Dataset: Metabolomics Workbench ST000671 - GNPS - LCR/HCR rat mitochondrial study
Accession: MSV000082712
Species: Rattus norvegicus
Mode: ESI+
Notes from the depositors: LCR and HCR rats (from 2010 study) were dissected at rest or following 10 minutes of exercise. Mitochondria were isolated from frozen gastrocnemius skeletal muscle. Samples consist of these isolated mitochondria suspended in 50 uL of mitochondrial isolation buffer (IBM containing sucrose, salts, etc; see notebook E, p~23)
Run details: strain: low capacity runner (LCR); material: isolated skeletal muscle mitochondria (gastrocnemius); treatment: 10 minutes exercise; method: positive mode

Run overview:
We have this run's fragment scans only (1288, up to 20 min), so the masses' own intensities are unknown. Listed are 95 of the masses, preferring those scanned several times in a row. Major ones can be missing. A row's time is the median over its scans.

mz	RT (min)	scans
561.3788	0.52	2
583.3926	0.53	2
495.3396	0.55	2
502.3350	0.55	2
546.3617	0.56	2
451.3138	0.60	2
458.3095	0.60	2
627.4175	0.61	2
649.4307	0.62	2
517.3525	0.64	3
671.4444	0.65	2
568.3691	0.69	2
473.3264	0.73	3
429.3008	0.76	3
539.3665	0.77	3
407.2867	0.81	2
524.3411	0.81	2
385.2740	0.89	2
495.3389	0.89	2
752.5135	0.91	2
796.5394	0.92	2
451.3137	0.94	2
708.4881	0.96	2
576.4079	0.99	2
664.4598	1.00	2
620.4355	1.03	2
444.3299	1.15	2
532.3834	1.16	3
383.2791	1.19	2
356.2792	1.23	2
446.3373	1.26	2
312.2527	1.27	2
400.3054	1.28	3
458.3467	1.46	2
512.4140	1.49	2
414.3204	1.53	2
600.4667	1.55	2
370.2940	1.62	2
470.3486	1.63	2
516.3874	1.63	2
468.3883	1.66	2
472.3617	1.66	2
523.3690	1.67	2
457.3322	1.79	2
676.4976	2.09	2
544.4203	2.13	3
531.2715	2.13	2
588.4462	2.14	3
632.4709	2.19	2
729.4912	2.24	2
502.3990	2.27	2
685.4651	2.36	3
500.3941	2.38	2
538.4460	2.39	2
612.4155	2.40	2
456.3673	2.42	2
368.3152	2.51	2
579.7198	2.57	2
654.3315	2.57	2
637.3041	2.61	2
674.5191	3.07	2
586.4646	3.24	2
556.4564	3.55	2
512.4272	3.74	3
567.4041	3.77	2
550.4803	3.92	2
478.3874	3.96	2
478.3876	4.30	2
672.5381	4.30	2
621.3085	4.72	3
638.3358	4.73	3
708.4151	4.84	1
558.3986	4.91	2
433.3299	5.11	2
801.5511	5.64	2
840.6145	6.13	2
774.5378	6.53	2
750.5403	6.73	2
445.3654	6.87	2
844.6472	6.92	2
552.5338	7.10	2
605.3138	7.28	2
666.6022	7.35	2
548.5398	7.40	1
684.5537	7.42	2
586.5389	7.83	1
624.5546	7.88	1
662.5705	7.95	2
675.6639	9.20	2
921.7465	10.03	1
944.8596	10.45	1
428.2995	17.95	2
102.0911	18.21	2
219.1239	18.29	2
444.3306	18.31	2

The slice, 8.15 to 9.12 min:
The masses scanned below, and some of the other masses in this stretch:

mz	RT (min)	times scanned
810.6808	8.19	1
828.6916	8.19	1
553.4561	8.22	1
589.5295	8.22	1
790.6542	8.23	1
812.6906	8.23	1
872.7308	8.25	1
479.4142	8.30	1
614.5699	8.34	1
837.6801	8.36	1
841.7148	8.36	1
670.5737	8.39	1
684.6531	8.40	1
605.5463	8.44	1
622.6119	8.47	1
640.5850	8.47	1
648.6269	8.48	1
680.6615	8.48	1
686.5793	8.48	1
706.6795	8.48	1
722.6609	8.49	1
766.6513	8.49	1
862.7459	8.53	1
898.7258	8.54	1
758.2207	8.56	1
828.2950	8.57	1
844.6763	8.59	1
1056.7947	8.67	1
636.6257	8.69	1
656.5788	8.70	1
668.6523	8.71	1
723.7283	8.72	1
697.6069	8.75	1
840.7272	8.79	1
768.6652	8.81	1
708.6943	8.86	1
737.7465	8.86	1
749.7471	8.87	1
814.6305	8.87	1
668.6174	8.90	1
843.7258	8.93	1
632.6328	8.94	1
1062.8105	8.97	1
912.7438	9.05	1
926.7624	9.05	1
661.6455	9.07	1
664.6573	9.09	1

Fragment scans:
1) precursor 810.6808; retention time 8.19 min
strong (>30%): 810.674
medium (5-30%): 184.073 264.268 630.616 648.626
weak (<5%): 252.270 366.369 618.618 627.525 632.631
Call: Level 3: HexCer 18:1;O2/24:1 | C48H91NO8 | [M+H]+. Double-bond positions are not determined.
Peak formulas, by exact mass:
m/z 264.268 C18H34N+
m/z 618.618 C41H80NO2+
m/z 630.616 C42H80NO2+
m/z 632.631 C42H82NO2+
m/z 648.626 C42H82NO3+
m/z 810.674 C48H92NO8+ (precursor)

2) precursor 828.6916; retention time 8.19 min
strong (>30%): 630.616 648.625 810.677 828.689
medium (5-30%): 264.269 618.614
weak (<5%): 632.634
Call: The ion is C48H94NO9+. (p = 1.00).
Peak formulas, by exact mass:
m/z 264.269 C18H34N+
m/z 630.616 C42H80NO2+
m/z 632.634 C42H82NO2+
m/z 648.625 C42H82NO3+
m/z 810.677 C48H92NO8+ (H2O lost)
m/z 828.689 C48H94NO9+ (precursor)

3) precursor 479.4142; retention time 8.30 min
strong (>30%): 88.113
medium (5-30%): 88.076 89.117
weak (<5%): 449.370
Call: By mass alone: 88.113 C5H14N+, 88.076 C4H10NO+.

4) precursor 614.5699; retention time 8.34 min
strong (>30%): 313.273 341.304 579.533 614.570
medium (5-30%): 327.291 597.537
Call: Lipid: DG 16:0_18:0 (C37H72O5, [M+NH4]+). Branching and the place of the chain on the backbone are not determined.
Peak formulas, by exact mass:
m/z 313.273 C19H37O3+
m/z 327.291 C20H39O3+
m/z 341.304 C21H41O3+
m/z 579.533 C37H71O4+ (H2O + NH3 lost)
m/z 614.570 C37H76NO5+ (precursor)

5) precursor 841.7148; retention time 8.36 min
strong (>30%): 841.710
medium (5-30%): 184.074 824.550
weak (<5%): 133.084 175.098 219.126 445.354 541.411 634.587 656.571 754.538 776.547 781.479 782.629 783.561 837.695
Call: Fragments are those of a sphingomyelin. Mass fits SM 44:2;O2, C49H97N2O6P, as [M+H]+. Sum composition; the individual chains are not resolved.
Peak formulas, by exact mass:
m/z 184.074 C5H15NO4P+
m/z 541.411 C30H58N2O4P+
m/z 634.587 C37H81NO4P+
m/z 841.710 C49H98N2O6P+ (precursor)

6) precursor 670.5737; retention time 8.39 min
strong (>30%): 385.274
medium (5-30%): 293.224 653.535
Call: Likely formula C43H72O4 ([M+NH4]+, ion C43H76NO4+). (p = 0.93).
Peak formulas, by exact mass:
m/z 385.274 C25H37O3+

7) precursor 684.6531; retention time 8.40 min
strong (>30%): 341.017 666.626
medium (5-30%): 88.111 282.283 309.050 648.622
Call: Tentative composition C42H86NO5+. This scan alone may not settle the call.

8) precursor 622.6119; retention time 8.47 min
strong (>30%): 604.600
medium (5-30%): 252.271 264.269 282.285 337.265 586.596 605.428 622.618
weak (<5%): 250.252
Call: Likely formula C40H79NO3 ([M+H]+, ion C40H80NO3+). (p = 0.97). Class: Sphingolipids.
Peak formulas, by exact mass:
m/z 250.252 C17H32N+
m/z 264.269 C18H34N+
m/z 586.596 C40H76NO+ (2 H2O lost)
m/z 604.600 C40H78NO2+ (H2O lost)
m/z 622.618 C40H80NO3+ (precursor)

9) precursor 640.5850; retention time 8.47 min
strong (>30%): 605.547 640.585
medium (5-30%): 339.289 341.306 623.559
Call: Lipid: DG 18:0_18:1 (C39H74O5, [M+NH4]+).
Peak formulas, by exact mass:
m/z 339.289 C21H39O3+
m/z 341.306 C21H41O3+
m/z 605.547 C39H73O4+ (H2O + NH3 lost)
m/z 623.559 C39H75O5+ (NH3 lost)
m/z 640.585 C39H78NO5+ (precursor)

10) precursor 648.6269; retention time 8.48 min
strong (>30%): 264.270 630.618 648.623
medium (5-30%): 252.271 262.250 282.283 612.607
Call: The ion is C42H82NO3+. (p = 1.00).
Peak formulas, by exact mass:
m/z 264.270 C18H34N+
m/z 612.607 C42H78NO+ (2 H2O lost)
m/z 630.618 C42H80NO2+ (H2O lost)
m/z 648.623 C42H82NO3+ (precursor)

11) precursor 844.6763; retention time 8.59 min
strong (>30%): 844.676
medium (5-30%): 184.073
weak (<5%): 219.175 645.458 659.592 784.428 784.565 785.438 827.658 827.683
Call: [M+H]+ of PC 40:1, C48H94NO8P (rule-based lipid annotation). Sum composition; the individual chains are not resolved.
Peak formulas, by exact mass:
m/z 184.073 C5H15NO4P+
m/z 219.175 C15H23O+
m/z 844.676 C48H95NO8P+ (precursor)

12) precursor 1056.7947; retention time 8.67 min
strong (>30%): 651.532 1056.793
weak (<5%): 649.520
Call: Tentative composition C63H111NO9P+. (p = 0.53)

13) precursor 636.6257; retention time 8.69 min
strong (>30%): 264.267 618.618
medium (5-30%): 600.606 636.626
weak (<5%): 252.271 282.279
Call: Level 3: Cer 18:1;O2/23:0 | C41H81NO3 | [M+H]+. Double-bond positions are not determined.
Peak formulas, by exact mass:
m/z 264.267 C18H34N+
m/z 282.279 C18H36NO+
m/z 600.606 C41H78NO+ (2 H2O lost)
m/z 618.618 C41H80NO2+ (H2O lost)
m/z 636.626 C41H82NO3+ (precursor)

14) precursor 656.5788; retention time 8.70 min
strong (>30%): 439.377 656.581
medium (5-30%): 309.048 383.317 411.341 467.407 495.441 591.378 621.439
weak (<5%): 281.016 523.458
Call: Lipid: TG 36:0 (C39H74O6, [M+NH4]+). Only the total of carbons and double bonds is known.
Peak formulas, by exact mass:
m/z 383.317 C23H43O4+
m/z 439.377 C27H51O4+
m/z 467.407 C29H55O4+
m/z 495.441 C31H59O4+
m/z 656.581 C39H78NO6+ (precursor)

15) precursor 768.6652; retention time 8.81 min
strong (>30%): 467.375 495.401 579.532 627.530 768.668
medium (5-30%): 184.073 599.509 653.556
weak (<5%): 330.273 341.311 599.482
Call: Tentative composition C46H90NO7+. (p = 0.65).
Peak formulas, by exact mass:
m/z 467.375 C28H51O5+
m/z 495.401 C30H55O5+
m/z 579.532 C37H71O4+
m/z 768.668 C46H90NO7+ (precursor)

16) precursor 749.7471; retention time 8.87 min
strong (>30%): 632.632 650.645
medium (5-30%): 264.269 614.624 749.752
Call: [M+NH4]+ of Cer 48:2;O2, C48H93NO3. (p = 0.91).
Peak formulas, by exact mass:
m/z 264.269 C18H34N+
m/z 632.632 C42H82NO2+
m/z 650.645 C42H84NO3+ (C6H13N lost)
m/z 749.752 C48H97N2O3+ (precursor)

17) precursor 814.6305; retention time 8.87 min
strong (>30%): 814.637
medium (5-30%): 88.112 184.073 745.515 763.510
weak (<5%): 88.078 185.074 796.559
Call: [M+H]+ of PC 38:2, C46H88NO8P (rule-based lipid annotation).
Peak formulas, by exact mass:
m/z 88.112 C5H14N+
m/z 184.073 C5H15NO4P+
m/z 814.637 C46H89NO8P+ (precursor)

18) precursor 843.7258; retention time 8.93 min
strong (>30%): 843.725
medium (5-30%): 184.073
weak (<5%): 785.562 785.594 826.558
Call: Level 3: SM 44:1;O2 | C49H99N2O6P | [M+H]+.
Peak formulas, by exact mass:
m/z 184.073 C5H15NO4P+
m/z 843.725 C49H100N2O6P+ (precursor)

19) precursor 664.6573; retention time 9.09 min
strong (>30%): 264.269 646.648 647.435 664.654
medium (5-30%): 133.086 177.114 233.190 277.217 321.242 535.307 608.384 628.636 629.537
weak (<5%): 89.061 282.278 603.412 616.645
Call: Cer 18:1;O2/25:0, C43H85NO3, [M+H]+; ceramide by its class-specific fragments.
Peak formulas, by exact mass:
m/z 233.190 C16H25O+
m/z 264.269 C18H34N+
m/z 277.217 C18H29O2+
m/z 282.278 C18H36NO+
m/z 628.636 C43H82NO+ (2 H2O lost)
m/z 646.648 C43H84NO2+ (H2O lost)
m/z 664.654 C43H86NO3+ (precursor)

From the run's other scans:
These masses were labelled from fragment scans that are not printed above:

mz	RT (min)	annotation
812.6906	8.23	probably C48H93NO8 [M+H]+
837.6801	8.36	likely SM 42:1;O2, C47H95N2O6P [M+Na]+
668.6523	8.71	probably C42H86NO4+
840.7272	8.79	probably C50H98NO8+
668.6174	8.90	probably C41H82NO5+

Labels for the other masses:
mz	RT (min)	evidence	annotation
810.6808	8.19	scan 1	HexCer 18:1;O2/24:1, C48H91NO8 [M+H]+
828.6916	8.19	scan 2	C48H94NO9+
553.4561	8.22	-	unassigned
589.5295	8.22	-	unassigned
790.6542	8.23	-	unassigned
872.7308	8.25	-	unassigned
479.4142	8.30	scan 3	unassigned
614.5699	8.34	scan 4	DG 16:0_18:0, C37H72O5 [M+NH4]+
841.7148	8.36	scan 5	SM 44:2;O2, C49H97N2O6P [M+H]+
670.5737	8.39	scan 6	probably C43H72O4 [M+NH4]+
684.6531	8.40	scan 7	tentatively C42H86NO5+
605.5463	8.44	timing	probably [M+H-H2O]+ of the molecule that gives 640.5850 (DG 18:0_18:1)
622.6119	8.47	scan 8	probably C40H79NO3 [M+H]+
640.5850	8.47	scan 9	DG 18:0_18:1, C39H74O5 [M+NH4]+
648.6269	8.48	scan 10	C42H82NO3+
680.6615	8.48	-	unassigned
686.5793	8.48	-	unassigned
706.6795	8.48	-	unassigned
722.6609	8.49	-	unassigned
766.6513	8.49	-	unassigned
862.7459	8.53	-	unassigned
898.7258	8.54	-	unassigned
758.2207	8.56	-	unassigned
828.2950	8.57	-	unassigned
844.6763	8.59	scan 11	PC 40:1, C48H94NO8P [M+H]+
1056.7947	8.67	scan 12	tentatively C63H111NO9P+
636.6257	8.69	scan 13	Cer 18:1;O2/23:0, C41H81NO3 [M+H]+
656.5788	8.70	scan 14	TG 36:0, C39H74O6 [M+NH4]+
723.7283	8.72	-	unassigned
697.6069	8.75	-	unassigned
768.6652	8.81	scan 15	tentatively C46H90NO7+
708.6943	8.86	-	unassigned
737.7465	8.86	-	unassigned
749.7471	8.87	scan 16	Cer 48:2;O2, C48H93NO3 [M+NH4]+
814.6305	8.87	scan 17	PC 38:2, C46H88NO8P [M+H]+
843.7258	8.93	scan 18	SM 44:1;O2, C49H99N2O6P [M+H]+
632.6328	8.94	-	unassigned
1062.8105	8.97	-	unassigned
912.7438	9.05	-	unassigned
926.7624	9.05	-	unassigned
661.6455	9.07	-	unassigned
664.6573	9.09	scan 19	Cer 18:1;O2/25:0, C43H85NO3 [M+H]+

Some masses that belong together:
- At 8.47 min, 2 masses probably come from one molecule, DG 18:0_18:1 (C39H74O5): 640.5850 [M+NH4]+ and 605.5463 [M+H-H2O]+.